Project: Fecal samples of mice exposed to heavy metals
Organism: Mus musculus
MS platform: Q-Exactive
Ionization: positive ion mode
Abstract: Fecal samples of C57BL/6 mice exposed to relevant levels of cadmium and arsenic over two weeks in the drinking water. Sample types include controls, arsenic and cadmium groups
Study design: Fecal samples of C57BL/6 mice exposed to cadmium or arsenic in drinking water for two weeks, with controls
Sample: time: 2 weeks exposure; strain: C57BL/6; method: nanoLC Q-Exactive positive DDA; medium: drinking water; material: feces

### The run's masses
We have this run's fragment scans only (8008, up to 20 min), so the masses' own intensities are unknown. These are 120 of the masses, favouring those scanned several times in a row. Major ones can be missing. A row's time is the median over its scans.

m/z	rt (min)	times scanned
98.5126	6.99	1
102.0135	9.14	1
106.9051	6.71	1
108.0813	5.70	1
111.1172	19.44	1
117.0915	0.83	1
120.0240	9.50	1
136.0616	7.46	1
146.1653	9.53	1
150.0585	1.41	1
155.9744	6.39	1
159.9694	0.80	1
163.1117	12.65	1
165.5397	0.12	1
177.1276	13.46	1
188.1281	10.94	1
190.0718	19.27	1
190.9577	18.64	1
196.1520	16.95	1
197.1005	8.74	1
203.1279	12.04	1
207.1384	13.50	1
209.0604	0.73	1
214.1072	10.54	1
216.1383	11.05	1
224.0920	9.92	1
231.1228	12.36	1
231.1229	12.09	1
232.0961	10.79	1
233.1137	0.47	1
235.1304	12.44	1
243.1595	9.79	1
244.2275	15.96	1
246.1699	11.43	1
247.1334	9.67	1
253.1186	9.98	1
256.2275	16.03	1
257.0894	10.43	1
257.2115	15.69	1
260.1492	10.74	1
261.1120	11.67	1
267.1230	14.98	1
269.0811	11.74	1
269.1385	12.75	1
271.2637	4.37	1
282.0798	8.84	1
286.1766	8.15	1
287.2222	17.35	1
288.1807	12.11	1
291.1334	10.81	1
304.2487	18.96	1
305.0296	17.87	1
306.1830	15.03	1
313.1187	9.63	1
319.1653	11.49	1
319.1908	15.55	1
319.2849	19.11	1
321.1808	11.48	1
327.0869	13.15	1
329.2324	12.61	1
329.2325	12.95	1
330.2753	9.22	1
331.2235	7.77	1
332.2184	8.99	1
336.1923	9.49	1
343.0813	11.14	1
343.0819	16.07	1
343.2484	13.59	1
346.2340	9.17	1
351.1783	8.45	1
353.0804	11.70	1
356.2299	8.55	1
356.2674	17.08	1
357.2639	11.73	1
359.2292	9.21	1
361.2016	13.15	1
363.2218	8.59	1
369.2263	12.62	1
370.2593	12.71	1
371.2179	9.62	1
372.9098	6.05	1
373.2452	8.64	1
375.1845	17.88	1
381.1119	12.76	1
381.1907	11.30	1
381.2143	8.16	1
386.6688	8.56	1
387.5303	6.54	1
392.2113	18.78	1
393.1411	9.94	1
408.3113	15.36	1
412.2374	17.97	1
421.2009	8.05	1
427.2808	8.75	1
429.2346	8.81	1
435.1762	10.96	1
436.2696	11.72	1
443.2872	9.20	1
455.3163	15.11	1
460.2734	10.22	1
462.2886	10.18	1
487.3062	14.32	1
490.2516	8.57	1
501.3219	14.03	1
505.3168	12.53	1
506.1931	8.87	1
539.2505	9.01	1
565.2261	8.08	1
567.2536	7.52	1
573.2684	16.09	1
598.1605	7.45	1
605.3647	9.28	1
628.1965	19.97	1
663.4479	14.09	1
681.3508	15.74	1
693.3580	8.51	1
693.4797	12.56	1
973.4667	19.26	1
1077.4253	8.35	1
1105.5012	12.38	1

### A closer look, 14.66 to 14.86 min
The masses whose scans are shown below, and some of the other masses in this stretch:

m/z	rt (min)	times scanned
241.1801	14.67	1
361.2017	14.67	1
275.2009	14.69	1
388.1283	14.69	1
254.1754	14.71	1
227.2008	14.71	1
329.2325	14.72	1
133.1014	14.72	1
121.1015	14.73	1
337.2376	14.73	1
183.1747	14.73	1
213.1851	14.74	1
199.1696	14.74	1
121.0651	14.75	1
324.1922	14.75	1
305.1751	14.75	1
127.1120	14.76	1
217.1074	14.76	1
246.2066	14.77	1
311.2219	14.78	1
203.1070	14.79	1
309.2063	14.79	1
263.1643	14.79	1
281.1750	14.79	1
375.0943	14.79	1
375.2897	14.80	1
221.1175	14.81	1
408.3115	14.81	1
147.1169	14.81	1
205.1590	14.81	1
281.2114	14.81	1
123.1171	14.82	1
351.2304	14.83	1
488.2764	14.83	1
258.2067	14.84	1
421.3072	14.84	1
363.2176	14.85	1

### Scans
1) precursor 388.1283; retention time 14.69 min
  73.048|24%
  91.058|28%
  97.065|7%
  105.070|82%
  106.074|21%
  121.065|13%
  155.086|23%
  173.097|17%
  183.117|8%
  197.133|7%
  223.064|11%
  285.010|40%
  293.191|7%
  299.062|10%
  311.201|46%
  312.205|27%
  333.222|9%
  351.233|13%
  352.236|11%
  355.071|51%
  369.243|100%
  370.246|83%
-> Small ions: 155.086 C12H11+, 121.065 C8H9O+, 105.070 C8H9+, 97.065 C6H9O+. No formula scored well. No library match.

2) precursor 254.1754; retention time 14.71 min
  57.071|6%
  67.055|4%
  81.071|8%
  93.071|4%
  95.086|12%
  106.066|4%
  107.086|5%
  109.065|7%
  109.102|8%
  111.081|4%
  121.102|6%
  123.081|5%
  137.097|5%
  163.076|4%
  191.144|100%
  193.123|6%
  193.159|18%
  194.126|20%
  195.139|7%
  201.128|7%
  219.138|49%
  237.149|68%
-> Likely formula C14H20O3 ([M+NH4]+, ion C14H24NO3+).
Fragment ions:
  237.149 = C14H21O3+ loss of NH3
  219.138 = C14H19O2+ loss of H2O + NH3
  201.128 = C14H17O+ loss of 2 H2O + NH3
  195.139 = C12H19O2+ loss of C2H5NO
  193.159 = C13H21O+ loss of CH3NO2
  193.123 = C12H17O2+ loss of C2H7NO
  191.144 = C13H19O+ loss of CH5NO2
  137.097 = C9H13O+
  123.081 = C8H11O+
  121.102 = C9H13+
  109.102 = C8H13+
  109.065 = C7H9O+
  107.086 = C8H11+
  95.086 = C7H11+
  93.071 = C7H9+
  81.071 = C6H9+
  67.055 = C5H7+
  57.071 = C4H9+

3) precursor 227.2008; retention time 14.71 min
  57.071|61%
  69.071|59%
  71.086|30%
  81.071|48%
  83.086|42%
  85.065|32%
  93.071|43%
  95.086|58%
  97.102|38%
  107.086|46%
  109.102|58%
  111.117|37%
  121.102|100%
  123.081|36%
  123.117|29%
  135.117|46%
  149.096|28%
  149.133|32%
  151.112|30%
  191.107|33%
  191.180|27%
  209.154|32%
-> Likely formula C14H26O2 ([M+H]+, ion C14H27O2+). Class: Fatty Acyls.
Fragment ions:
  191.180 = C14H23+ loss of 2 H2O
  149.133 = C11H17+
  123.117 = C9H15+
  123.081 = C8H11O+
  121.102 = C9H13+
  111.117 = C8H15+
  109.102 = C8H13+
  107.086 = C8H11+
  97.102 = C7H13+
  95.086 = C7H11+
  93.071 = C7H9+
  85.065 = C5H9O+
  83.086 = C6H11+
  81.071 = C6H9+
  71.086 = C5H11+
  69.071 = C5H9+
  57.071 = C4H9+

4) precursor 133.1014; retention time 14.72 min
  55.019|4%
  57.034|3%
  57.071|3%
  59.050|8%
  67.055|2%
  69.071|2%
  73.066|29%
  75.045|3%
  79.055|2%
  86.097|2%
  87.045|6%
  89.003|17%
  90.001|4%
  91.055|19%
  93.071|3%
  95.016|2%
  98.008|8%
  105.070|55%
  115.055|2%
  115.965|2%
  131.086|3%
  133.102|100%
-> The ion is C10H13+.
Fragment ions:
  133.102 = C10H13+ (precursor)
  105.070 = C8H9+ loss of C2H4
  93.071 = C7H9+ loss of C3H4
  91.055 = C7H7+ loss of C3H6
  57.071 = C4H9+ loss of C6H4

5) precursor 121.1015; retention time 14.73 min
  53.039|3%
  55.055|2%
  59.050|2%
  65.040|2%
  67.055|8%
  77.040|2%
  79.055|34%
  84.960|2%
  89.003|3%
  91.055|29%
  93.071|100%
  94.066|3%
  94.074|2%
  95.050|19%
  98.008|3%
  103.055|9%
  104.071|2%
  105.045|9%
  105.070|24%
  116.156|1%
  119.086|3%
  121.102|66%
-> The ion is C9H13+.
Fragment ions:
  121.102 = C9H13+ (precursor)
  105.070 = C8H9+ loss of CH4
  93.071 = C7H9+ loss of C2H4
  91.055 = C7H7+ loss of C2H6
  79.055 = C6H7+ loss of C3H6
  67.055 = C5H7+ loss of C4H6
Chance of each structure for C9H14O [M+H-H2O]+:
  2-methylocta-3,5,7-trien-2-ol, C=CC=CC=CC(C)(C)O: 6%
  nona-3,5,7-trien-2-ol, CC=CC=CC=CC(C)O: 6%
  2,6-dimethylhept-5-en-3-yn-2-ol, CC(C)=CC#CC(C)(C)O: 4%
  other: 84%

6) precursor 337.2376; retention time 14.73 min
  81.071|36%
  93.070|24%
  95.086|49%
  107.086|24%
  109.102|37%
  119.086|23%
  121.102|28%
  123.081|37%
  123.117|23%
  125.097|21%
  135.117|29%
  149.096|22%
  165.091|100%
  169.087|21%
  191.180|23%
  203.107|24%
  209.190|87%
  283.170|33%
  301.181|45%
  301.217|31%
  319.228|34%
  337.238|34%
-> The ion is C20H33O4+.
Fragment ions:
  337.238 = C20H33O4+ (precursor)
  319.228 = C20H31O3+ loss of H2O
  301.217 = C20H29O2+ loss of 2 H2O
  209.190 = C14H25O+
  191.180 = C14H23+
  169.087 = C9H13O3+
  165.091 = C10H13O2+
  149.096 = C10H13O+
  135.117 = C10H15+
  125.097 = C8H13O+
  123.117 = C9H15+
  123.081 = C8H11O+
  121.102 = C9H13+
  119.086 = C9H11+
  109.102 = C8H13+
  107.086 = C8H11+
  95.086 = C7H11+
  93.070 = C7H9+
  81.071 = C6H9+

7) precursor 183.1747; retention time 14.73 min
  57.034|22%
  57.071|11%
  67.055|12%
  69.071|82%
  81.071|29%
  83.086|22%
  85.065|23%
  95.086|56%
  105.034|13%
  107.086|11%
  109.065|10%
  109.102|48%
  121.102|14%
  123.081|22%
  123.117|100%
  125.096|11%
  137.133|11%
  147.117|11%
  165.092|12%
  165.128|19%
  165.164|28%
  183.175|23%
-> Likely formula C12H22O ([M+H]+, ion C12H23O+).
Fragment ions:
  183.175 = C12H23O+ (precursor)
  165.164 = C12H21+ loss of H2O
  137.133 = C10H17+ loss of C2H6O
  125.096 = C8H13O+ loss of C4H10
  123.117 = C9H15+ loss of C3H8O
  121.102 = C9H13+
  109.102 = C8H13+ loss of C4H10O
  95.086 = C7H11+ loss of C5H12O
  85.065 = C5H9O+ loss of C7H14
  83.086 = C6H11+
  81.071 = C6H9+
  69.071 = C5H9+
  67.055 = C5H7+
  57.071 = C4H9+
  57.034 = C3H5O+

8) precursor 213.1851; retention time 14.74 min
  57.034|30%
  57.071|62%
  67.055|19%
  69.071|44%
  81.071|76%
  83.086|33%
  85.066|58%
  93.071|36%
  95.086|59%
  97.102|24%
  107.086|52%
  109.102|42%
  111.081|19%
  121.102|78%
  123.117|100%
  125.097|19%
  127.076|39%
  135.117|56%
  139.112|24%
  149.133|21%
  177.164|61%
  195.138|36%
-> Likely formula C13H24O2 ([M+H]+, ion C13H25O2+).
Fragment ions:
  177.164 = C13H21+ loss of 2 H2O
  149.133 = C11H17+
  139.112 = C9H15O+ loss of C4H10O
  135.117 = C10H15+
  127.076 = C7H11O2+ loss of C6H14
  125.097 = C8H13O+ loss of C5H12O
  123.117 = C9H15+ loss of C4H10O2
  111.081 = C7H11O+
  109.102 = C8H13+
  107.086 = C8H11+
  97.102 = C7H13+
  95.086 = C7H11+
  93.071 = C7H9+
  85.066 = C5H9O+
  83.086 = C6H11+
  81.071 = C6H9+
  69.071 = C5H9+
  67.055 = C5H7+
  57.071 = C4H9+
  57.034 = C3H5O+

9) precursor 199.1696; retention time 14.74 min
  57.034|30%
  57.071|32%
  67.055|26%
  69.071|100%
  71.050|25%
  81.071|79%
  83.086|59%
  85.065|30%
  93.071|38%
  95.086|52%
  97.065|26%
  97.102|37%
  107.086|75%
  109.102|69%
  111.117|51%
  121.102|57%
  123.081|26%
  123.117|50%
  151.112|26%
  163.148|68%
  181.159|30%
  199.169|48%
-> Likely formula C12H22O2 ([M+H]+, ion C12H23O2+).
Fragment ions:
  199.169 = C12H23O2+ (precursor)
  181.159 = C12H21O+ loss of H2O
  163.148 = C12H19+ loss of 2 H2O
  151.112 = C10H15O+
  123.117 = C9H15+ loss of C3H8O2
  121.102 = C9H13+
  111.117 = C8H15+ loss of C4H8O2
  109.102 = C8H13+ loss of C4H10O2
  107.086 = C8H11+
  97.102 = C7H13+
  97.065 = C6H9O+
  95.086 = C7H11+
  93.071 = C7H9+
  85.065 = C5H9O+
  83.086 = C6H11+
  81.071 = C6H9+
  71.050 = C4H7O+
  69.071 = C5H9+
  67.055 = C5H7+
  57.071 = C4H9+
  57.034 = C3H5O+

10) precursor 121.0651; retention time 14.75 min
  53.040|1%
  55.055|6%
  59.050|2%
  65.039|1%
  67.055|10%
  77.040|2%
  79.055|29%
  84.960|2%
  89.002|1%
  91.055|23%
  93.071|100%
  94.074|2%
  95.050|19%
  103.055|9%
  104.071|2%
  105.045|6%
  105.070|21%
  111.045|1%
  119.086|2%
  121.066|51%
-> The ion is C8H9O+.
Fragment ions:
  121.066 = C8H9O+ (precursor)
  103.055 = C8H7+ loss of H2O
  95.050 = C6H7O+ loss of C2H2
  93.071 = C7H9+ loss of CO
  91.055 = C7H7+ loss of CH2O
  79.055 = C6H7+ loss of C2H2O
  67.055 = C5H7+ loss of C3H2O
  55.055 = C4H7+ loss of C4H2O

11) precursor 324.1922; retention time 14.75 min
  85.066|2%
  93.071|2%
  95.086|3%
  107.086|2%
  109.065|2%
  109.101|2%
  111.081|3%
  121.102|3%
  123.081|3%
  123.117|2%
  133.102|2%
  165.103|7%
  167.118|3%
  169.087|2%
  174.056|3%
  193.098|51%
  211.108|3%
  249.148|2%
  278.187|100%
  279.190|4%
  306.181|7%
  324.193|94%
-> Likely formula C16H25N3O4 ([M+H]+, ion C16H26N3O4+).
Fragment ions:
  324.193 = C16H26N3O4+ (precursor)
  278.187 = C15H24N3O2+ loss of CH2O2
  193.098 = C10H13N2O2+
  165.103 = C9H13N2O+

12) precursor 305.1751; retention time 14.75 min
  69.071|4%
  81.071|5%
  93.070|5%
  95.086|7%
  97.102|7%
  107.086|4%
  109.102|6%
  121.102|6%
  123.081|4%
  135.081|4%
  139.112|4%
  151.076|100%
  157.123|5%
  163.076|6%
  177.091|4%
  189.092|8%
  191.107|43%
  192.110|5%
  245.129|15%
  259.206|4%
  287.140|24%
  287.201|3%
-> Likely formula C18H24O4 ([M+H]+, ion C18H25O4+).
Fragment ions:
  191.107 = C12H15O2+
  189.092 = C12H13O2+
  163.076 = C10H11O2+
  157.123 = C9H17O2+
  151.076 = C9H11O2+
  123.081 = C8H11O+
  121.102 = C9H13+
  109.102 = C8H13+
  97.102 = C7H13+
  95.086 = C7H11+
  93.070 = C7H9+
  81.071 = C6H9+
Chance of each structure for C18H24O4 [M+H]+:
  CC(=CCCC1(C)CCc2cc(O)c(C)c(C)c2O1)C(=O)O (in silico): 15%
  other: 85%

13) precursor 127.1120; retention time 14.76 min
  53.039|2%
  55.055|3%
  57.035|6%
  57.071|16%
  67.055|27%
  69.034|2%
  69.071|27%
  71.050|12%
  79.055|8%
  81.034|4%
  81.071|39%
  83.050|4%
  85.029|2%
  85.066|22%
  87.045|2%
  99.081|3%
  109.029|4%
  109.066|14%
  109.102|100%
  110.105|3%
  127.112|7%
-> Likely formula C8H14O ([M+H]+, ion C8H15O+).
Fragment ions:
  127.112 = C8H15O+ (precursor)
  109.102 = C8H13+ loss of H2O
  85.066 = C5H9O+ loss of C3H6
  81.071 = C6H9+ loss of C2H6O
  79.055 = C6H7+
  71.050 = C4H7O+ loss of C4H8
  69.071 = C5H9+ loss of C3H6O
  67.055 = C5H7+ loss of C3H8O
  57.071 = C4H9+ loss of C4H6O
  57.035 = C3H5O+ loss of C5H10

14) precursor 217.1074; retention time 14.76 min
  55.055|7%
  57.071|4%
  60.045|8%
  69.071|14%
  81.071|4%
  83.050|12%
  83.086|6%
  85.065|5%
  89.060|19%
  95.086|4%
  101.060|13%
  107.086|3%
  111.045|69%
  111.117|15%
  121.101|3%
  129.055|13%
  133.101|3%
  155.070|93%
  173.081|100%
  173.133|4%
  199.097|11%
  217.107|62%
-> The ion is C10H17O5+.
Fragment ions:
  217.107 = C10H17O5+ (precursor)
  199.097 = C10H15O4+ loss of H2O
  173.081 = C8H13O4+ loss of C2H4O
  155.070 = C8H11O3+ loss of C2H6O2
  129.055 = C6H9O3+ loss of C4H8O2
  111.117 = C8H15+
  111.045 = C6H7O2+
  101.060 = C5H9O2+
  89.060 = C4H9O2+
  85.065 = C5H9O+
  83.086 = C6H11+
  83.050 = C5H7O+
  81.071 = C6H9+
  69.071 = C5H9+
  55.055 = C4H7+

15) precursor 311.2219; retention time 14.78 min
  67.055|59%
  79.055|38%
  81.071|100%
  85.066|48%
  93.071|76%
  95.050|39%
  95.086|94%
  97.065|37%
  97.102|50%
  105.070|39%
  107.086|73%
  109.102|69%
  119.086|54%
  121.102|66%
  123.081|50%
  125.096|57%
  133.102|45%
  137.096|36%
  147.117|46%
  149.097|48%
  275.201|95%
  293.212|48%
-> The ion is C18H31O4+. Class: Fatty Acyls.
Fragment ions:
  293.212 = C18H29O3+ loss of H2O
  275.201 = C18H27O2+ loss of 2 H2O
  149.097 = C10H13O+
  147.117 = C11H15+
  137.096 = C9H13O+
  133.102 = C10H13+
  125.096 = C8H13O+
  123.081 = C8H11O+
  121.102 = C9H13+
  119.086 = C9H11+
  109.102 = C8H13+
  107.086 = C8H11+
  105.070 = C8H9+
  97.102 = C7H13+
  97.065 = C6H9O+
  95.086 = C7H11+
  95.050 = C6H7O+
  93.071 = C7H9+
  85.066 = C5H9O+
  81.071 = C6H9+
  79.055 = C6H7+
  67.055 = C5H7+

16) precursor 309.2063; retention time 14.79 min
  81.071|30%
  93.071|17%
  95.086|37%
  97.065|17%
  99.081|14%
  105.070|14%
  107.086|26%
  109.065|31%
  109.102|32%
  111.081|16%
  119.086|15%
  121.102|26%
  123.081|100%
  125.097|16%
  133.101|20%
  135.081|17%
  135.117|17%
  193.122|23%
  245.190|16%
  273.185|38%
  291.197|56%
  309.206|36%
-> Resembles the [M+H-2H2O]+ spectrum of FA 18:2;O3 (m/z 293.2111); the precursor differs by +O. (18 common, 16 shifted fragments) That gives C18H29O4+. The scaffold is a hypothesis.
Fragment ions:
  309.206 = C18H29O4+ (precursor)
  291.197 = C18H27O3+ loss of H2O
  273.185 = C18H25O2+ loss of 2 H2O
  245.190 = C17H25O+ loss of CH2O2 + H2O
  135.117 = C10H15+
  135.081 = C9H11O+
  133.101 = C10H13+
  125.097 = C8H13O+
  123.081 = C8H11O+
  121.102 = C9H13+
  119.086 = C9H11+
  111.081 = C7H11O+
  109.102 = C8H13+
  109.065 = C7H9O+
  107.086 = C8H11+
  105.070 = C8H9+
  99.081 = C6H11O+
  97.065 = C6H9O+
  95.086 = C7H11+
  93.071 = C7H9+
  81.071 = C6H9+

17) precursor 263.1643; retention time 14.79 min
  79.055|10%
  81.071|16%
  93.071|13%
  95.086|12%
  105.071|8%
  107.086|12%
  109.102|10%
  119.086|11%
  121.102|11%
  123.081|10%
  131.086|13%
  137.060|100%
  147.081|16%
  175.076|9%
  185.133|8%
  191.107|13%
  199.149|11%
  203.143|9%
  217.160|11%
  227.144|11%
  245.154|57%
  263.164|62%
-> Ion formula probably C16H23O3+.
Fragment ions:
  263.164 = C16H23O3+ (precursor)
  245.154 = C16H21O2+ loss of H2O
  227.144 = C16H19O+ loss of 2 H2O
  217.160 = C15H21O+ loss of CH2O2
  203.143 = C14H19O+ loss of C2H4O2
  199.149 = C15H19+ loss of CH2O2 + H2O
  191.107 = C12H15O2+ loss of C4H8O
  185.133 = C14H17+ loss of C2H6O3
  175.076 = C11H11O2+ loss of C5H12O
  147.081 = C10H11O+
  137.060 = C8H9O2+
  131.086 = C10H11+
  123.081 = C8H11O+
  121.102 = C9H13+
  119.086 = C9H11+
  109.102 = C8H13+
  107.086 = C8H11+
  105.071 = C8H9+
  95.086 = C7H11+
  93.071 = C7H9+
  81.071 = C6H9+
  79.055 = C6H7+

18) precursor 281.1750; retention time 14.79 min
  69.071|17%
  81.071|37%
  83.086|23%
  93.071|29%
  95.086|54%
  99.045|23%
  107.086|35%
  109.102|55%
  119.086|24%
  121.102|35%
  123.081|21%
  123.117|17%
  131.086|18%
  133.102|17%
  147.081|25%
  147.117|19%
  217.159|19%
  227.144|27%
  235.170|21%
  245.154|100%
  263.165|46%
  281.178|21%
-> The ion is C16H25O4+.
Fragment ions:
  281.178 = C16H25O4+ (precursor)
  263.165 = C16H23O3+ loss of H2O
  245.154 = C16H21O2+ loss of 2 H2O
  235.170 = C15H23O2+ loss of CH2O2
  227.144 = C16H19O+ loss of 3 H2O
  217.159 = C15H21O+ loss of CH2O2 + H2O
  147.117 = C11H15+
  147.081 = C10H11O+
  133.102 = C10H13+
  131.086 = C10H11+
  123.117 = C9H15+
  123.081 = C8H11O+
  121.102 = C9H13+
  119.086 = C9H11+
  109.102 = C8H13+
  107.086 = C8H11+
  99.045 = C5H7O2+
  95.086 = C7H11+
  93.071 = C7H9+
  83.086 = C6H11+
  81.071 = C6H9+
  69.071 = C5H9+
Chance of each structure for C16H24O4 [M+H]+:
  CC1CCCC=CC2CC(O)CC2C(O)C=CC(=O)O1: 41%
  other: 59%

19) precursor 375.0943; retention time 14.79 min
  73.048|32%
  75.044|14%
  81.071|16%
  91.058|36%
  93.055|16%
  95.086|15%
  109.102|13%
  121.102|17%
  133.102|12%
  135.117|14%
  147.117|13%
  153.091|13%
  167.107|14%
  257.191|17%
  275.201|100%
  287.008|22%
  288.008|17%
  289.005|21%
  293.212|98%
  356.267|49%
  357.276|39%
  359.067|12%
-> Small ions: 147.117 C11H15+, 135.117 C10H15+, 133.102 C10H13+, 121.102 C9H13+, 109.102 C8H13+, 95.086 C7H11+, 93.055 C3H9O3+, 81.071 C6H9+, 75.044 C3H7O2+. No formula scored well. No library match.

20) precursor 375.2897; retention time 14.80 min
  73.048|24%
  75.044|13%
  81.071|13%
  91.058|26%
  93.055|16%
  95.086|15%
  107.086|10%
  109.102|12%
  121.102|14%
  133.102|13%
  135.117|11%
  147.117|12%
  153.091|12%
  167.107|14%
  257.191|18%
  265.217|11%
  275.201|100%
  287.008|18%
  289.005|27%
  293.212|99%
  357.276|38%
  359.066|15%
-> The ion is C24H39O3+.
Fragment ions:
  293.212 = C18H29O3+ loss of C6H10
  275.201 = C18H27O2+
  265.217 = C17H29O2+
  257.191 = C18H25O+
  167.107 = C10H15O2+
  153.091 = C9H13O2+
  147.117 = C11H15+
  135.117 = C10H15+
  133.102 = C10H13+
  121.102 = C9H13+
  109.102 = C8H13+
  107.086 = C8H11+
  95.086 = C7H11+
  93.055 = C3H9O3+
  81.071 = C6H9+
  75.044 = C3H7O2+

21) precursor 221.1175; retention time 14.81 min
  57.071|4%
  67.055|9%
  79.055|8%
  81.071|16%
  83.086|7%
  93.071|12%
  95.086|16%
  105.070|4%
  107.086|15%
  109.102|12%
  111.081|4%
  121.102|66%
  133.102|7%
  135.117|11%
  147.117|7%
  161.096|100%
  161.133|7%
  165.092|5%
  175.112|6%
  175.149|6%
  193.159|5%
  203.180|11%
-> The ion is C13H17O3+.
Fragment ions:
  175.112 = C12H15O+ loss of CH2O2
  165.092 = C10H13O2+ loss of C3H4O
  161.096 = C11H13O+ loss of C2H4O2
  147.117 = C11H15+ loss of C2H2O3
  135.117 = C10H15+ loss of C3H2O3
  133.102 = C10H13+ loss of C3H4O3
  121.102 = C9H13+
  111.081 = C7H11O+
  109.102 = C8H13+
  107.086 = C8H11+
  105.070 = C8H9+
  95.086 = C7H11+
  93.071 = C7H9+
  83.086 = C6H11+
  81.071 = C6H9+
  79.055 = C6H7+
  67.055 = C5H7+
  57.071 = C4H9+

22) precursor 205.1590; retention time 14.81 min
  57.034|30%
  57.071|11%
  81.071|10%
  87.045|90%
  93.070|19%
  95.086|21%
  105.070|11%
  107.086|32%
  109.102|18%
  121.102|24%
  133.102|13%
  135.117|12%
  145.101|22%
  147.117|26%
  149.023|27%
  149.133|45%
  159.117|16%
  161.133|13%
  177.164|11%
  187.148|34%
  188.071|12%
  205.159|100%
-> The ion is C14H21O+.
Fragment ions:
  205.159 = C14H21O+ (precursor)
  187.148 = C14H19+ loss of H2O
  177.164 = C13H21+ loss of CO
  161.133 = C12H17+ loss of C2H4O
  159.117 = C12H15+ loss of C2H6O
  149.133 = C11H17+ loss of C3H4O
  147.117 = C11H15+ loss of C3H6O
  145.101 = C11H13+ loss of C3H8O
  135.117 = C10H15+ loss of C4H6O
  133.102 = C10H13+ loss of C4H8O
  121.102 = C9H13+ loss of C5H8O
  109.102 = C8H13+ loss of C6H8O
  107.086 = C8H11+ loss of C6H10O
  105.070 = C8H9+
  95.086 = C7H11+
  93.070 = C7H9+
  81.071 = C6H9+
  57.071 = C4H9+
  57.034 = C3H5O+

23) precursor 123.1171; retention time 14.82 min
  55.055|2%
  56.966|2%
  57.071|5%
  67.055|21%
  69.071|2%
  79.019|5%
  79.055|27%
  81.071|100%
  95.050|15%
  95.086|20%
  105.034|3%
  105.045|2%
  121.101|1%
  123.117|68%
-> The ion is C9H15+.
Fragment ions:
  123.117 = C9H15+ (precursor)
  95.086 = C7H11+ loss of C2H4
  81.071 = C6H9+ loss of C3H6
  79.055 = C6H7+ loss of C3H8
  67.055 = C5H7+ loss of C4H8
  57.071 = C4H9+ loss of C5H6

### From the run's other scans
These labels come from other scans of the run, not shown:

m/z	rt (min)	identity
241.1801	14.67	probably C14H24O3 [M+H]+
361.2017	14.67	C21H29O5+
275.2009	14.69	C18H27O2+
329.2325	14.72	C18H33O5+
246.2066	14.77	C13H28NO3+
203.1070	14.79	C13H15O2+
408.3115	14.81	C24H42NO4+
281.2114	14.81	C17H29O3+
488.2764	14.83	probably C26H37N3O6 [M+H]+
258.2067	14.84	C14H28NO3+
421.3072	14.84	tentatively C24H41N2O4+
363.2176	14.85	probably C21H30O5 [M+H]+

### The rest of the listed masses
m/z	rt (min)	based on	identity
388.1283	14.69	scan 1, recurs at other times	not assigned (perhaps background, or a peak's tail)
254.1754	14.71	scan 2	probably C14H20O3 [M+NH4]+
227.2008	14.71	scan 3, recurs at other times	probably C14H26O2 [M+H]+ (perhaps background, or a peak's tail)
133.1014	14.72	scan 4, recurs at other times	C10H13+ (perhaps background, or a peak's tail)
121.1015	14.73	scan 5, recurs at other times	C9H13+ (perhaps background, or a peak's tail)
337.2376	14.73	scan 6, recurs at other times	C20H33O4+ (perhaps background, or a peak's tail)
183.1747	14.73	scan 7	probably C12H22O [M+H]+
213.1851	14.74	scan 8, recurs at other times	probably C13H24O2 [M+H]+ (perhaps background, or a peak's tail)
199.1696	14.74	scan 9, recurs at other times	probably C12H22O2 [M+H]+ (perhaps background, or a peak's tail)
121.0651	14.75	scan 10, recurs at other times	C8H9O+ (perhaps background, or a peak's tail)
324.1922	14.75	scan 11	probably C16H25N3O4 [M+H]+
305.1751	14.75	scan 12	probably C18H24O4 [M+H]+
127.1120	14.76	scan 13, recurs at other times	probably C8H14O [M+H]+ (perhaps background, or a peak's tail)
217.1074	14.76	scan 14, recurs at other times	C10H17O5+ (perhaps background, or a peak's tail)
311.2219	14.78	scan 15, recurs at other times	C18H31O4+ (perhaps background, or a peak's tail)
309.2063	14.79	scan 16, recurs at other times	C18H29O4+ (perhaps background, or a peak's tail)
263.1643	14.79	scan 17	tentatively C16H23O3+
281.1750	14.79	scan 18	C16H25O4+
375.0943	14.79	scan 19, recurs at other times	not assigned (perhaps background, or a peak's tail)
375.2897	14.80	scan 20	C24H39O3+
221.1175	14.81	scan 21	C13H17O3+
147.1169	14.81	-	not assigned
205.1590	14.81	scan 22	C14H21O+
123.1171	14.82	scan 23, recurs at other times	C9H15+ (perhaps background, or a peak's tail)
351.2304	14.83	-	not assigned